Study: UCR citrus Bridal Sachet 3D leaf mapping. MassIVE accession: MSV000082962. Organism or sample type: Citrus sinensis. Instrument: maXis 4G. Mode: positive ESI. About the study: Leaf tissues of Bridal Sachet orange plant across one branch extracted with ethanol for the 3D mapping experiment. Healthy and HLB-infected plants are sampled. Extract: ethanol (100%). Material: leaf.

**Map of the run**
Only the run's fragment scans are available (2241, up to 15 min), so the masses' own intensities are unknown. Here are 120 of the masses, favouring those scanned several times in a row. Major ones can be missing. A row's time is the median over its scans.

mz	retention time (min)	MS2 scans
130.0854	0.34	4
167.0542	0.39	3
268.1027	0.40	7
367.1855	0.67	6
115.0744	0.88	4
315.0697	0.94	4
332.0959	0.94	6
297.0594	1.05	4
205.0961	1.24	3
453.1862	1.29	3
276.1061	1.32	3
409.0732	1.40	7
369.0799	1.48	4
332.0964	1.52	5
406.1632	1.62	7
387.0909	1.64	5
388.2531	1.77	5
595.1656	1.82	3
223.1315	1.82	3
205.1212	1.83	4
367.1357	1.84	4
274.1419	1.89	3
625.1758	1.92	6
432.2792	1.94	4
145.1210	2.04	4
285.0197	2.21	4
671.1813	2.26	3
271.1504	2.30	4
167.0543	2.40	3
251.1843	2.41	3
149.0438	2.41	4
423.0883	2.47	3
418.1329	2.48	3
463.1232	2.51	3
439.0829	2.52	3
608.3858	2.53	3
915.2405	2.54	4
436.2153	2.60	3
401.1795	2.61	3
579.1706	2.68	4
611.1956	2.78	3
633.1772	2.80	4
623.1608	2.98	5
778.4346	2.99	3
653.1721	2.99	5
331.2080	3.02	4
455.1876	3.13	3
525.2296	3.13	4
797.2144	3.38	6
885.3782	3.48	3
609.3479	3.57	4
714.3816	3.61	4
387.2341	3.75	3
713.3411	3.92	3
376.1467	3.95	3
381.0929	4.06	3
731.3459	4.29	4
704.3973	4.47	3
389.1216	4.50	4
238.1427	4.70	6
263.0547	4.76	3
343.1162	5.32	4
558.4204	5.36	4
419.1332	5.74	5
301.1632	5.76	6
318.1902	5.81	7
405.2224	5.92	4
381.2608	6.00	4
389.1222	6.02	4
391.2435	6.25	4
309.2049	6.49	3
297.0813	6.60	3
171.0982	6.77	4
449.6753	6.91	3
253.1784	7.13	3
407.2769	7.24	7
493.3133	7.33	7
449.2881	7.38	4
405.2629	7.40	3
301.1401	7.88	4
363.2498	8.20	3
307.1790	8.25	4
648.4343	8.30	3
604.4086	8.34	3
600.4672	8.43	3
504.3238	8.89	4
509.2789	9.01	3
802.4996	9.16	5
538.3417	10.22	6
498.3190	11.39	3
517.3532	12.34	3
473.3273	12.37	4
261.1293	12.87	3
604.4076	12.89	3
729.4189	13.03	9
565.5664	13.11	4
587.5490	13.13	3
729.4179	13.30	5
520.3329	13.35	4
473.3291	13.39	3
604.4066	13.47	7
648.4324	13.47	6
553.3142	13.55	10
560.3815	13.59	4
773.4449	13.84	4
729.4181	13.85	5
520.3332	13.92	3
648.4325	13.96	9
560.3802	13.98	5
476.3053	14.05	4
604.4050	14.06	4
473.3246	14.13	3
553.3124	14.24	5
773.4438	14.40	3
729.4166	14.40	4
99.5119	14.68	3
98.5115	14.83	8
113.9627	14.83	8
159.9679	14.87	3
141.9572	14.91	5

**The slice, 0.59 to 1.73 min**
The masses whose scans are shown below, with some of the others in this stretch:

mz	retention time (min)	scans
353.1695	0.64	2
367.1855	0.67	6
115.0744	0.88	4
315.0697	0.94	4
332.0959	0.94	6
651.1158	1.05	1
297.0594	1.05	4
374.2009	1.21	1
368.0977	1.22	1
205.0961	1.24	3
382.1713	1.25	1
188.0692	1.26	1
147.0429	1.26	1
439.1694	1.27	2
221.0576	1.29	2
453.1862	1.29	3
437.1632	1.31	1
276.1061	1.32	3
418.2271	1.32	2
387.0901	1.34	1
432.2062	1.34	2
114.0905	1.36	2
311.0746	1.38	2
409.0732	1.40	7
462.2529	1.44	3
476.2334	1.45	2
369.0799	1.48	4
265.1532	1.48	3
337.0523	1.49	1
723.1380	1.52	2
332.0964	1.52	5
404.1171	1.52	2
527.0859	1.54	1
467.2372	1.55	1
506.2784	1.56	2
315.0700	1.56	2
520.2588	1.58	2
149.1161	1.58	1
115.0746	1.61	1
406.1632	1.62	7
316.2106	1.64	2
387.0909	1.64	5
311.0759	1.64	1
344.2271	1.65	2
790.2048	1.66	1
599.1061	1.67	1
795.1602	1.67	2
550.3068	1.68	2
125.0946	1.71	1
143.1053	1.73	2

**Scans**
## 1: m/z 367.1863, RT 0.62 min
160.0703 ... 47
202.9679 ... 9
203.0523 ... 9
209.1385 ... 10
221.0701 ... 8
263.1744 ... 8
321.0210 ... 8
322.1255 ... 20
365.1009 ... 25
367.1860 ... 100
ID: Ion formula C18H27N2O6+; adduct and structure open. This scan alone may not settle the call.

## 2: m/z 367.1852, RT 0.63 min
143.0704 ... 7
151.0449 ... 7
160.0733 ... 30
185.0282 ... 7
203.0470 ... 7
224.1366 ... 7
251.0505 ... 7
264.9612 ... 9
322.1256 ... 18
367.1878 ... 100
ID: Ion formula C18H27N2O6+; adduct and structure open. This scan alone may not settle the call.

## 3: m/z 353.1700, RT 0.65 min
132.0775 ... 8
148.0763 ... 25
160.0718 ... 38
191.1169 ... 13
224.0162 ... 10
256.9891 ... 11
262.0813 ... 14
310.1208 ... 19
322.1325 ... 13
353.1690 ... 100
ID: Ion formula C17H25N2O6+; adduct and structure open. This scan alone may not settle the call.

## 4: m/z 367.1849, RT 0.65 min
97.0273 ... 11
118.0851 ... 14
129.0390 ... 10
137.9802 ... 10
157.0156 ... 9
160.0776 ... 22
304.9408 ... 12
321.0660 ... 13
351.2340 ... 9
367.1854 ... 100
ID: Ion formula C18H27N2O6+; adduct and structure open. This scan alone may not settle the call.

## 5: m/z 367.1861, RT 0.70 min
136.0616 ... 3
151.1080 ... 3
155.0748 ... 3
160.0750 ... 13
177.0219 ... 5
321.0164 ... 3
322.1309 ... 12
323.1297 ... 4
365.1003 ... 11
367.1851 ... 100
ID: Ion formula C18H27N2O6+; adduct and structure open. This scan alone may not settle the call.

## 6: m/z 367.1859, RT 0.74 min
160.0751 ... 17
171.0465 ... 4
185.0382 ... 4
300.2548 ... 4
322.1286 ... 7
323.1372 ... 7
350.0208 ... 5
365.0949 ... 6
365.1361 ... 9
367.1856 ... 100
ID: Ion formula C18H27N2O6+; adduct and structure open. This scan alone may not settle the call.

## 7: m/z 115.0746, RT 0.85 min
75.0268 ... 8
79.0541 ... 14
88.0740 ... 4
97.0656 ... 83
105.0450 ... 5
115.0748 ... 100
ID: Likely formula C6H10O2 ([M+H]+, ion C6H11O2+). This scan alone may not settle the call. Confidence 0.89.
Peak formulas, by exact mass:
  m/z 79.0541 C6H7+
  m/z 97.0656 C6H9O+
  m/z 115.0748 precursor
Chance of each structure for C6H10O2 [M+H]+:
  3-hexenoic acid, CCC=CCC(=O)O 17%
  5-Hexanolide, CC1CCCC(=O)O1 6%
  Hexane-2,5-dione, CC(=O)CCC(C)=O 6%
  4-Methyl-2-pentenoic acid, CC(C)C=CC(=O)O 5%
  Cyclopentanecarboxylic acid, O=C(O)C1CCCC1 4%
  other 62%

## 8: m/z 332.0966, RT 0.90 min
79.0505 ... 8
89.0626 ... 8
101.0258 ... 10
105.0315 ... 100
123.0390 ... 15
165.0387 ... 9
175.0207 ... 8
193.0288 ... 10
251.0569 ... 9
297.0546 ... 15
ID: Ion formula C13H18NO9+; adduct and structure open. This scan alone may not settle the call. Some main peaks are unassigned, so the spectrum may be mixed.

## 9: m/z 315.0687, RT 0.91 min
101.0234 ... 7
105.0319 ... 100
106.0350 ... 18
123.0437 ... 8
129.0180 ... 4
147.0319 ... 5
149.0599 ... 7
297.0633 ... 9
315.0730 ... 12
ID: [M+H]+ of C13H14O9; best candidate, uncertain: 2-benzoyloxy-3,4,5-trihydroxyhexanedioic acid, O=C(OC(C(=O)O)C(O)C(O)C(O)C(=O)O)c1ccccc1. Confidence 0.63.
Peak formulas, by exact mass:
  m/z 101.0234 C4H5O3+
  m/z 105.0319 C7H5O+
  m/z 123.0437 C7H7O2+
  m/z 129.0180 C5H5O4+
  m/z 149.0599 C9H9O2+
  m/z 315.0730 precursor
Chance of each structure for C13H14O9 [M+H]+:
  2-benzoyloxy-3,4,5-trihydroxyhexanedioic acid, O=C(OC(C(=O)O)C(O)C(O)C(O)C(=O)O)c1ccccc1 63%
  other 37%

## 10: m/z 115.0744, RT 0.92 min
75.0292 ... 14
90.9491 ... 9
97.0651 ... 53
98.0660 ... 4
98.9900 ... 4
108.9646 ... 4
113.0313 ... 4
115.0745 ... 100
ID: Likely formula C6H10O2 ([M+H]+, ion C6H11O2+). This scan alone may not settle the call. Confidence 0.90.
Peak formulas, by exact mass:
  m/z 97.0651 C6H9O+
  m/z 115.0745 precursor
Chance of each structure for C6H10O2 [M+H]+:
  Cyclopentanecarboxylic acid, O=C(O)C1CCCC1 15%
  Gamma-Caprolactone, CCC1CCC(=O)O1 4%
  other 81%

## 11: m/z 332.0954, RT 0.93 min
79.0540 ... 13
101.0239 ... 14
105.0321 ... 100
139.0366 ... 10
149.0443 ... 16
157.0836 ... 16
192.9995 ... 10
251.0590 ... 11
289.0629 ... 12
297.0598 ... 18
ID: Comes out with scan 9, and together they fit one molecule, C13H14O9, as [M+H]+ there and [M+NH4]+ here. So this ion is probably C13H18NO9+.
Peak formulas, by exact mass:
  m/z 79.0540 C6H7+
  m/z 101.0239 C4H5O3+
  m/z 105.0321 C7H5O+
  m/z 149.0443 C5H9O5+
  m/z 297.0598 C13H13O8+
Chance of each structure for C13H14O9 [M+NH4]+:
  2-benzoyloxy-3,4,5-trihydroxyhexanedioic acid, O=C(OC(C(=O)O)C(O)C(O)C(O)C(=O)O)c1ccccc1 45%
  O=C(OC(C(O)C(=O)O)C(O)C(O)C(=O)O)c1ccccc1 (in silico) 4%
  other 51%

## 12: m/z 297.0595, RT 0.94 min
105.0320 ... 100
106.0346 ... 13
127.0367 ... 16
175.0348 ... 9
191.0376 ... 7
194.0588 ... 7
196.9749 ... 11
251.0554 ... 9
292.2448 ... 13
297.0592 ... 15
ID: Likely formula C13H12O8 ([M+H]+, ion C13H13O8+). This scan alone may not settle the call. Confidence 0.72.
Peak formulas, by exact mass:
  m/z 105.0320 C7H5O+
  m/z 251.0554 C12H11O6+
  m/z 297.0592 precursor
Chance of each structure for C13H12O8 [M+H]+:
  2-(2-benzoyloxy-2-oxoethyl)-2-hydroxybutanedioic acid, O=C(O)CC(O)(CC(=O)OC(=O)c1ccccc1)C(=O)O 8%
  2-benzoyloxypropane-1,2,3-tricarboxylic acid, O=C(O)CC(CC(=O)O)(OC(=O)c1ccccc1)C(=O)O 5%
  other 87%

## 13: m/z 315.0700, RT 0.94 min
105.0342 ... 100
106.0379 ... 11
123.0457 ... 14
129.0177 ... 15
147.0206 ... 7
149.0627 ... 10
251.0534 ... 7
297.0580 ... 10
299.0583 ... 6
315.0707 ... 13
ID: [M+H]+ of C13H14O9; best candidate, uncertain: 2-benzoyloxy-3,4,5-trihydroxyhexanedioic acid, O=C(OC(C(=O)O)C(O)C(O)C(O)C(=O)O)c1ccccc1. Confidence 0.59.
Peak formulas, by exact mass:
  m/z 105.0342 C7H5O+
  m/z 129.0177 C5H5O4+
  m/z 251.0534 C12H11O6+
  m/z 297.0580 C13H13O8+
  m/z 315.0707 precursor
Chance of each structure for C13H14O9 [M+H]+:
  2-benzoyloxy-3,4,5-trihydroxyhexanedioic acid, O=C(OC(C(=O)O)C(O)C(O)C(O)C(=O)O)c1ccccc1 59%
  other 41%

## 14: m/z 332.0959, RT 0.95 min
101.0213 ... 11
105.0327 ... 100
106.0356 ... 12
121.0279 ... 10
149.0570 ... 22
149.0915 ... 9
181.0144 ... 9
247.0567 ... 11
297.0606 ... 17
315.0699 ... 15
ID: Appears at about the same time as scan 9, and the two masses fit one molecule, C13H14O9, as [M+H]+ there and [M+NH4]+ here. So this ion is probably C13H18NO9+.
Peak formulas, by exact mass:
  m/z 105.0327 C7H5O+
  m/z 121.0279 C7H5O2+
  m/z 297.0606 C13H13O8+
  m/z 315.0699 C13H15O9+
Chance of each structure for C13H14O9 [M+NH4]+:
  2-benzoyloxy-3,4,5-trihydroxyhexanedioic acid, O=C(OC(C(=O)O)C(O)C(O)C(O)C(=O)O)c1ccccc1 45%
  O=C(OC(C(O)C(=O)O)C(O)C(O)C(=O)O)c1ccccc1 (in silico) 4%
  other 51%

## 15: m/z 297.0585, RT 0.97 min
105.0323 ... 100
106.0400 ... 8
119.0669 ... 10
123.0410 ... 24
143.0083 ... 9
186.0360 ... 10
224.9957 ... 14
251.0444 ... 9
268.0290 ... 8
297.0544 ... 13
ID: Likely formula C13H12O8 ([M+H]+, ion C13H13O8+). This scan alone may not settle the call. Confidence 0.72.
Peak formulas, by exact mass:
  m/z 105.0323 C7H5O+
Chance of each structure for C13H12O8 [M+H]+:
  2-(2-benzoyloxy-2-oxoethyl)-2-hydroxybutanedioic acid, O=C(O)CC(O)(CC(=O)OC(=O)c1ccccc1)C(=O)O 8%
  2-benzoyloxypropane-1,2,3-tricarboxylic acid, O=C(O)CC(CC(=O)O)(OC(=O)c1ccccc1)C(=O)O 5%
  other 87%

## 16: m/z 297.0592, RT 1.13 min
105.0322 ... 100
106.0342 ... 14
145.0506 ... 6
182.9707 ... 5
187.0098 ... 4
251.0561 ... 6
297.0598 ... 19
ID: Likely formula C13H12O8 ([M+H]+, ion C13H13O8+). This scan alone may not settle the call. Confidence 0.72.
Peak formulas, by exact mass:
  m/z 105.0322 C7H5O+
  m/z 251.0561 C12H11O6+
  m/z 297.0598 precursor
Chance of each structure for C13H12O8 [M+H]+:
  2-(2-benzoyloxy-2-oxoethyl)-2-hydroxybutanedioic acid, O=C(O)CC(O)(CC(=O)OC(=O)c1ccccc1)C(=O)O 8%
  2-benzoyloxypropane-1,2,3-tricarboxylic acid, O=C(O)CC(CC(=O)O)(OC(=O)c1ccccc1)C(=O)O 5%
  other 87%

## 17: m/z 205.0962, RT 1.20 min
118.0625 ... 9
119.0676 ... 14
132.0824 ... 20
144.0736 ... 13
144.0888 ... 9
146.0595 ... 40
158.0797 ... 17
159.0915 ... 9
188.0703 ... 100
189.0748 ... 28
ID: [M+H]+ of C11H12N2O2, probably Tryptophan, NC(Cc1c[nH]c2ccccc12)C(=O)O. Confidence 0.87. Likely class: Indoles and derivatives. This scan alone may not settle the call.
Peak formulas, by exact mass:
  m/z 146.0595 C9H8NO+
  m/z 159.0915 C10H11N2+ tryptophan immonium
  m/z 188.0703 C11H10NO2+
Chance of each structure for C11H12N2O2 [M+H]+:
  Tryptophan, NC(Cc1c[nH]c2ccccc12)C(=O)O 87%
  other 13%

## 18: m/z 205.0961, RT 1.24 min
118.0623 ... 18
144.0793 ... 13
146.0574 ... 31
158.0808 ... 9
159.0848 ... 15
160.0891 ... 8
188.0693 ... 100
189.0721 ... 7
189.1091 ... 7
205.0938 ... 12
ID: [M+H]+ of C11H12N2O2, probably Tryptophan, NC(Cc1c[nH]c2ccccc12)C(=O)O. Confidence 0.89. Likely class: Indoles and derivatives.
Peak formulas, by exact mass:
  m/z 144.0793 C10H10N+
  m/z 188.0693 C11H10NO2+
Chance of each structure for C11H12N2O2 [M+H]+:
  Tryptophan, NC(Cc1c[nH]c2ccccc12)C(=O)O 89%
  other 11%

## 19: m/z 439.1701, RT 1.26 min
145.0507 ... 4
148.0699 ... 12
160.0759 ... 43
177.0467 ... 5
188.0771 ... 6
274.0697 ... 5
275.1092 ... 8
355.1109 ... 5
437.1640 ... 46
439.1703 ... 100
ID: Likely formula C20H26N2O9 ([M+H]+, ion C20H27N2O9+). This scan alone may not settle the call. Confidence 0.93.
Peak formulas, by exact mass:
  m/z 160.0759 C10H10NO+
  m/z 274.0697 C14H12NO5+
  m/z 355.1109 C15H19N2O8+
Chance of each structure for C20H26N2O9 [M+H]+:
  CNCCc1c[nH]c2ccc(OC3OC(COC(=O)CC(=O)O)C(O)C(O)C3O)cc12 (in silico) 16%
  other 84%

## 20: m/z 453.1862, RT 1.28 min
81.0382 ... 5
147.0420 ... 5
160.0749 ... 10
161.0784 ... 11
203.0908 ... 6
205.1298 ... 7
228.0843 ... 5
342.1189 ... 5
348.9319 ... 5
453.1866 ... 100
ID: Likely formula C21H28N2O9 ([M+H]+, ion C21H29N2O9+). This scan alone may not settle the call. Confidence 0.91.
Peak formulas, by exact mass:
  m/z 160.0749 C10H10NO+
  m/z 203.0908 C9H15O5+
  m/z 228.0843 C10H14NO5+
  m/z 342.1189 C15H20NO8+
  m/z 453.1866 precursor

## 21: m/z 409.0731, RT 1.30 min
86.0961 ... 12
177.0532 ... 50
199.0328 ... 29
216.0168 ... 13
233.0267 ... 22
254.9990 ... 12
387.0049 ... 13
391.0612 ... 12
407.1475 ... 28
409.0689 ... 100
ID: Neutral losses: H2O to 391.0612. By mass alone: 86.0961 C5H12N+.

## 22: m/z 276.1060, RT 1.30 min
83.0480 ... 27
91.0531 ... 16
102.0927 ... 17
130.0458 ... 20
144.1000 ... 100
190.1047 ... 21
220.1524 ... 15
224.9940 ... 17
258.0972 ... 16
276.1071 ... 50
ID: Best ion formula, uncertain: C11H18NO7+. Confidence 0.80.
Peak formulas, by exact mass:
  m/z 83.0480 C5H7O+
  m/z 91.0531 C7H7+
  m/z 144.1000 C7H14NO2+
  m/z 258.0972 C11H16NO6+
  m/z 276.1071 precursor

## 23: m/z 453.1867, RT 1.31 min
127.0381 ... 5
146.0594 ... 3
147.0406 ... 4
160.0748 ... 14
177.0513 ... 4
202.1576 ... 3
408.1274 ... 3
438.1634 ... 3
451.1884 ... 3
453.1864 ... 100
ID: Likely formula C21H28N2O9 ([M+H]+, ion C21H29N2O9+). This scan alone may not settle the call. Confidence 0.88.
Peak formulas, by exact mass:
  m/z 127.0381 C6H7O3+
  m/z 146.0594 C9H8NO+
  m/z 147.0406 C4H7N2O4+
  m/z 160.0748 C10H10NO+
  m/z 177.0513 C5H9N2O5+
  m/z 202.1576 C14H20N+
  m/z 408.1274 C19H22NO9+
  m/z 453.1864 precursor
Chance of each structure for C21H28N2O9 [M+H]+:
  CN(C)CCc1c[nH]c2ccc(OC3OC(COC(=O)CC(=O)O)C(O)C(O)C3O)cc12 (in silico) 10%
  CN(C)CCc1c[nH]c2cccc(OC3OC(COC(=O)CC(=O)O)C(O)C(O)C3O)c12 (in silico) 5%
  other 85%

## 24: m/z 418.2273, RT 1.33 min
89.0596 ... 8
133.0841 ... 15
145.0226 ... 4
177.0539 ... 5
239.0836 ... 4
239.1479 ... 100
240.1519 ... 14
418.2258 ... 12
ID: Likely formula C16H32O11 ([M+NH4]+, ion C16H36NO11+). Confidence 0.92. Likely class: Organooxygen compounds. This scan alone may not settle the call.
Peak formulas, by exact mass:
  m/z 89.0596 C4H9O2+
  m/z 133.0841 C6H13O3+
  m/z 177.0539 C10H9O3+
  m/z 239.1479 C10H23O6+
  m/z 418.2258 precursor
Chance of each structure for C16H32O11 [M+NH4]+:
  OCCOCCOCCOCCOCCOC1OC(CO)C(O)C(O)C1O (in silico) 18%
  other 82%

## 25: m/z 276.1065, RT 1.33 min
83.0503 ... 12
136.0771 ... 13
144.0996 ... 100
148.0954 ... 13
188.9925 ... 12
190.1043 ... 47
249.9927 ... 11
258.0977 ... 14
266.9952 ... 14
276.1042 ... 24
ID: Best ion formula, uncertain: C11H18NO7+. This scan alone may not settle the call.

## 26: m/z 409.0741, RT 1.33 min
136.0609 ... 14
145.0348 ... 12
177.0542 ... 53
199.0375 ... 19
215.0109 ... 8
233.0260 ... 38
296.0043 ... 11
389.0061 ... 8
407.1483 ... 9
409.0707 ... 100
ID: [M+Na]+ of C16H18O11, probably O-Feruloylgalactaric acid, COc1cc(C=CC(=O)OC(C(=O)O)C(O)C(O)C(O)C(=O)O)ccc1O. This scan alone may not settle the call. Confidence 0.80.
Peak formulas, by exact mass:
  m/z 177.0542 C10H9O3+ feruloyl acylium
  m/z 233.0260 C6H10NaO8+
  m/z 409.0707 precursor
Chance of each structure for C16H18O11 [M+Na]+:
  O-Feruloylgalactaric acid, COc1cc(C=CC(=O)OC(C(=O)O)C(O)C(O)C(O)C(=O)O)ccc1O 80%
  other 20%

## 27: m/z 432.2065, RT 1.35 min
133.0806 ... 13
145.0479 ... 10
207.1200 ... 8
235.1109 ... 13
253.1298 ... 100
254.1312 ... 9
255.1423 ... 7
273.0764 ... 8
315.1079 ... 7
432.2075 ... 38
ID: Ion formula C16H34NO12+; adduct and structure open. This scan alone may not settle the call. Confidence 0.90.
Peak formulas, by exact mass:
  m/z 145.0479 C6H9O4+
  m/z 207.1200 C9H19O5+
  m/z 255.1423 C10H23O7+
  m/z 315.1079 C14H19O8+
  m/z 432.2075 precursor

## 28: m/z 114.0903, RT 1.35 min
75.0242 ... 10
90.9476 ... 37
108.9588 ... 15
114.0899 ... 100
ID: Best ion formula, uncertain: C6H12NO+. This scan alone may not settle the call.

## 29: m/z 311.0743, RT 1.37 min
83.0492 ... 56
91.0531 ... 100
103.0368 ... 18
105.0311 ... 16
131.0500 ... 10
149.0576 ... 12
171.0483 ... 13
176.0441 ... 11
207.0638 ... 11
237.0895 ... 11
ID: Best ion formula, uncertain: C14H15O8+. Confidence 0.59.
Peak formulas, by exact mass:
  m/z 83.0492 C5H7O+
  m/z 91.0531 C7H7+
  m/z 131.0500 C9H7O+
  m/z 207.0638 C11H11O4+

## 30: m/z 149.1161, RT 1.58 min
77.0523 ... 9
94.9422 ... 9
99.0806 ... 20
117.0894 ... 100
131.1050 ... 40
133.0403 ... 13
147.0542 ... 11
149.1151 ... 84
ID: Neutral losses: H2O to 131.1050, CH4O to 117.0894. Ranked ion formulas (unconfirmed): C7H17O3+, score 0.89. The first would be C7H16O3 as [M+H]+. Assuming C7H17O3+: assigned product ions: 131.1050 C7H15O2+, 117.0894 C6H13O2+, 99.0806 C6H11O+.

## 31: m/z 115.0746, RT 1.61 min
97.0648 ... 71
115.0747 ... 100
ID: Likely formula C6H10O2 ([M+H]+, ion C6H11O2+). Confidence 0.89.
Peak formulas, by exact mass:
  m/z 97.0648 C6H9O+
  m/z 115.0747 precursor
Chance of each structure for C6H10O2 [M+H]+:
  Gamma-Caprolactone, CCC1CCC(=O)O1 30%
  other 70%

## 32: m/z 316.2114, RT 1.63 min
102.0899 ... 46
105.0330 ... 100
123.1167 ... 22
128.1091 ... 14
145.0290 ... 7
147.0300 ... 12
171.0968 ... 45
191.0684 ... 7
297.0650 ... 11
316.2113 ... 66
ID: Best ion formula, uncertain: C16H30NO5+. This spectrum alone may not be enough to confirm it. Confidence 0.66.
Peak formulas, by exact mass:
  m/z 102.0899 C5H12NO+
  m/z 105.0330 C7H5O+
  m/z 123.1167 C9H15+
  m/z 145.0290 C9H5O2+
  m/z 316.2113 precursor

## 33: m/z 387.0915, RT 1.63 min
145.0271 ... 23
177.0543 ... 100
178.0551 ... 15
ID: [M+H]+ of C16H18O11; best candidate, uncertain: O-Feruloylgalactaric acid, COc1cc(C=CC(=O)OC(C(=O)O)C(O)C(O)C(O)C(=O)O)ccc1O. Confidence 0.50.
Peak formulas, by exact mass:
  m/z 145.0271 C9H5O2+
  m/z 177.0543 C10H9O3+
Chance of each structure for C16H18O11 [M+H]+:
  O-Feruloylgalactaric acid, COc1cc(C=CC(=O)OC(C(=O)O)C(O)C(O)C(O)C(=O)O)ccc1O 50%
  other 50%

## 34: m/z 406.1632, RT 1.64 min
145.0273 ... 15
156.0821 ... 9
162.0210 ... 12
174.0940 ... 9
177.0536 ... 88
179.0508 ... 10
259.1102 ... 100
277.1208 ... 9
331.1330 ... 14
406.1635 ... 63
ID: Best ion formula, uncertain: C24H24NO5+. This scan alone may not settle the call. Confidence 0.82.
Peak formulas, by exact mass:
  m/z 145.0273 C9H5O2+
  m/z 177.0536 C10H9O3+
  m/z 259.1102 C19H15O+
  m/z 277.1208 C19H17O2+
  m/z 331.1330 C22H19O3+
  m/z 406.1635 precursor

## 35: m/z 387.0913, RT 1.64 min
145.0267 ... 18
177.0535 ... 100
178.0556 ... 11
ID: [M+H]+ of C16H18O11; best candidate, uncertain: O-Feruloylgalactaric acid, COc1cc(C=CC(=O)OC(C(=O)O)C(O)C(O)C(O)C(=O)O)ccc1O. Confidence 0.50.
Peak formulas, by exact mass:
  m/z 145.0267 C9H5O2+
  m/z 177.0535 C10H9O3+
Chance of each structure for C16H18O11 [M+H]+:
  O-Feruloylgalactaric acid, COc1cc(C=CC(=O)OC(C(=O)O)C(O)C(O)C(O)C(=O)O)ccc1O 50%
  other 50%

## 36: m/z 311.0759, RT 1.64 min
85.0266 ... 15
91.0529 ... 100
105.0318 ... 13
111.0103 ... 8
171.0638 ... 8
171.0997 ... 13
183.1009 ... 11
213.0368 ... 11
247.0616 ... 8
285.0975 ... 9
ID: Best ion formula, uncertain: C14H15O8+. Confidence 0.50.
Peak formulas, by exact mass:
  m/z 91.0529 C7H7+
  m/z 105.0318 C7H5O+
  m/z 171.0638 C8H11O4+
  m/z 213.0368 C9H9O6+

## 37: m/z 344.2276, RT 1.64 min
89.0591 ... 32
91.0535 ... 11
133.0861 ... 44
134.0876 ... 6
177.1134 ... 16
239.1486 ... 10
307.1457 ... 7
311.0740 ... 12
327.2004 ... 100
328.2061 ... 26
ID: [M+NH4]+ of C14H30O8, probably heptaethylene glycol, OCCOCCOCCOCCOCCOCCOCCO. Confidence 0.82. Likely class: Organooxygen compounds.
Peak formulas, by exact mass:
  m/z 89.0591 C4H9O2+
  m/z 91.0535 C7H7+
  m/z 133.0861 C6H13O3+
  m/z 239.1486 C10H23O6+
  m/z 327.2004 C14H31O8+
Chance of each structure for C14H30O8 [M+NH4]+:
  heptaethylene glycol, OCCOCCOCCOCCOCCOCCOCCO 82%
  other 18%

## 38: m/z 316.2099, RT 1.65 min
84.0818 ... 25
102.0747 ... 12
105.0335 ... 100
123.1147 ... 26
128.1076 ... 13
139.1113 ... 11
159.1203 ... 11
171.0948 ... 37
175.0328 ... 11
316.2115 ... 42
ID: Best ion formula, uncertain: C16H30NO5+. This spectrum alone may not be enough to confirm it. Confidence 0.68.
Peak formulas, by exact mass:
  m/z 84.0818 C5H10N+
  m/z 105.0335 C7H5O+
  m/z 128.1076 C7H14NO+
  m/z 139.1113 C9H15O+
  m/z 316.2115 precursor

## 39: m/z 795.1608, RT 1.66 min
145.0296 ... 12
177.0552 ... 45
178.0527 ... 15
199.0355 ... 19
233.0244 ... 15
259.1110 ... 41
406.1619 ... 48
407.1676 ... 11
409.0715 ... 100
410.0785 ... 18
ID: Appears at about the same time as scan 33, and together they fit one molecule, C16H18O11, as [M+H]+ there and [2M+Na]+ here. [2M+Na]+ of C16H18O11; best candidate, uncertain: O-Feruloylgalactaric acid, COc1cc(C=CC(=O)OC(C(=O)O)C(O)C(O)C(O)C(=O)O)ccc1O. This ion alone may not settle the call. Confidence 0.51.
Peak formulas, by exact mass:
  m/z 177.0552 C10H9O3+
  m/z 199.0355 C10H8NaO3+
  m/z 259.1110 C19H15O+

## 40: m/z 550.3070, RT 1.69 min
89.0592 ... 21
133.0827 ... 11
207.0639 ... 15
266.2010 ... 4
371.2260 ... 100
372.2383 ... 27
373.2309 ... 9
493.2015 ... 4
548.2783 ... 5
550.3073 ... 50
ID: Ion formula C22H48NO14+; adduct and structure open. Confidence 0.95. Likely class: Organooxygen compounds. This scan alone may not settle the call.
Peak formulas, by exact mass:
  m/z 89.0592 C4H9O2+
  m/z 207.0639 C11H11O4+
  m/z 371.2260 C16H35O9+
  m/z 372.2383 C19H34NO6+
  m/z 550.3073 precursor

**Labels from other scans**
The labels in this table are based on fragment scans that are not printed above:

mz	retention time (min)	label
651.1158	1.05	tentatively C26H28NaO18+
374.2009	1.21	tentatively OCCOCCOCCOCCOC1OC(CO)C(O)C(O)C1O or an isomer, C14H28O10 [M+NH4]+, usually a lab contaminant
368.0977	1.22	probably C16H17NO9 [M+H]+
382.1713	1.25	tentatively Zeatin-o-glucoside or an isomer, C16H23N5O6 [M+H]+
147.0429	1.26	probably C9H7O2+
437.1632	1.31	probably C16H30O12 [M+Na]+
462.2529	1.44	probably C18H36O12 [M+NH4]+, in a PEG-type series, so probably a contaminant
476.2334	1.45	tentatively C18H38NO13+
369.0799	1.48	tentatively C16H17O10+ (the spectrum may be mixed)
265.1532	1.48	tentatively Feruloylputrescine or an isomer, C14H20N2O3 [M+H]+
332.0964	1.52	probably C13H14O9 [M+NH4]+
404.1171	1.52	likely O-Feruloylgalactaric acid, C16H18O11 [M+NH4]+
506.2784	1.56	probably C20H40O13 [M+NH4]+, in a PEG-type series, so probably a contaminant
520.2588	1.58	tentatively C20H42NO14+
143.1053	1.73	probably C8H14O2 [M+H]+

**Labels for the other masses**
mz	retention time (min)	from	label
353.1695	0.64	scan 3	probably C17H25N2O6+
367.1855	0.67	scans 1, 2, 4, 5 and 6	probably C18H27N2O6+
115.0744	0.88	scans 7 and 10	probably C6H10O2 [M+H]+
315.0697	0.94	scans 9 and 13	tentatively 2-benzoyloxy-3,4,5-trihydroxyhexanedioic acid, C13H14O9 [M+H]+
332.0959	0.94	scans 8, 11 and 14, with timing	probably [M+NH4]+ of the molecule that gives 315.0697 (C13H14O9)
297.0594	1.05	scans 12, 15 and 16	probably C13H12O8 [M+H]+
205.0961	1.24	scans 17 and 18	likely Tryptophan, C11H12N2O2 [M+H]+
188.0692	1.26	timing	probably [M+H-NH3]+ of the molecule that gives 205.0961 (likely Tryptophan)
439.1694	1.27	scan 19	probably C20H26N2O9 [M+H]+
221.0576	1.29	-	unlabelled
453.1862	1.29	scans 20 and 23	probably C21H28N2O9 [M+H]+
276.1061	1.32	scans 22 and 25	tentatively C11H18NO7+
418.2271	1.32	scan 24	probably C16H32O11 [M+NH4]+, in a PEG-type series, so probably a contaminant
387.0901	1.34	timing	probably [M+H]+ of the molecule that gives 409.0732 (likely O-Feruloylgalactaric acid)
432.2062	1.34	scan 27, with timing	probably [M+NH4]+ of the molecule that gives 437.1632 (C16H30O12)
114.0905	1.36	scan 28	tentatively C6H12NO+
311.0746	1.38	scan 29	tentatively C14H15O8+
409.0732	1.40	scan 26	likely O-Feruloylgalactaric acid, C16H18O11 [M+Na]+
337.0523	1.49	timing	probably [M+Na]+ of the molecule that gives 332.0964 (C13H14O9)
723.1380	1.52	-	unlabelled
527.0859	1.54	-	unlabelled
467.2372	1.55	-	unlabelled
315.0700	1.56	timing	probably [M+H]+ of the molecule that gives 332.0964 (C13H14O9)
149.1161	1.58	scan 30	unlabelled
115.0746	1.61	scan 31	probably C6H10O2 [M+H]+
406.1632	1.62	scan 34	tentatively C24H24NO5+
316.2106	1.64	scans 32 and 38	tentatively C16H30NO5+
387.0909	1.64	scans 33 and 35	tentatively O-Feruloylgalactaric acid, C16H18O11 [M+H]+
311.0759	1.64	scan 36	tentatively C14H15O8+
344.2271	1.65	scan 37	likely heptaethylene glycol, C14H30O8 [M+NH4]+, usually a lab contaminant
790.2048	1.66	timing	probably [2M+NH4]+ of the molecule that gives 387.0909 (tentatively O-Feruloylgalactaric acid)
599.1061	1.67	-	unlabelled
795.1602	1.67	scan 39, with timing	probably [2M+Na]+ of the molecule that gives 387.0909 (tentatively O-Feruloylgalactaric acid)
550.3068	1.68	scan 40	probably C22H48NO14+, in a PEG-type series, so probably a contaminant
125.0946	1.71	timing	probably [M+H-H2O]+ of the molecule that gives 143.1053 (C8H14O2)

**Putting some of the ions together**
- At 0.94 min, 2 masses probably come from one molecule, tentatively 2-benzoyloxy-3,4,5-trihydroxyhexanedioic acid (C13H14O9): 315.0697 [M+H]+ and 332.0959 [M+NH4]+.
- At 1.24 min, 2 masses probably come from one molecule, likely Tryptophan (C11H12N2O2): 205.0961 [M+H]+ and 188.0692 [M+H-NH3]+.
- At 1.31 min, 2 masses probably come from one molecule, C16H30O12: 437.1632 [M+Na]+ and 432.2062 [M+NH4]+.
- At 1.40 min, 2 masses probably come from one molecule, likely O-Feruloylgalactaric acid (C16H18O11): 409.0732 [M+Na]+ and 387.0901 [M+H]+.
- At 1.52 min, 3 masses probably come from one molecule, C13H14O9: 332.0964 [M+NH4]+, 315.0700 [M+H]+ and 337.0523 [M+Na]+.
- At 1.64 min, 3 masses probably come from one molecule, tentatively O-Feruloylgalactaric acid (C16H18O11): 387.0909 [M+H]+, 795.1602 [2M+Na]+ and 790.2048 [2M+NH4]+.
- At 1.73 min, 2 masses probably come from one molecule, C8H14O2: 143.1053 [M+H]+ and 125.0946 [M+H-H2O]+.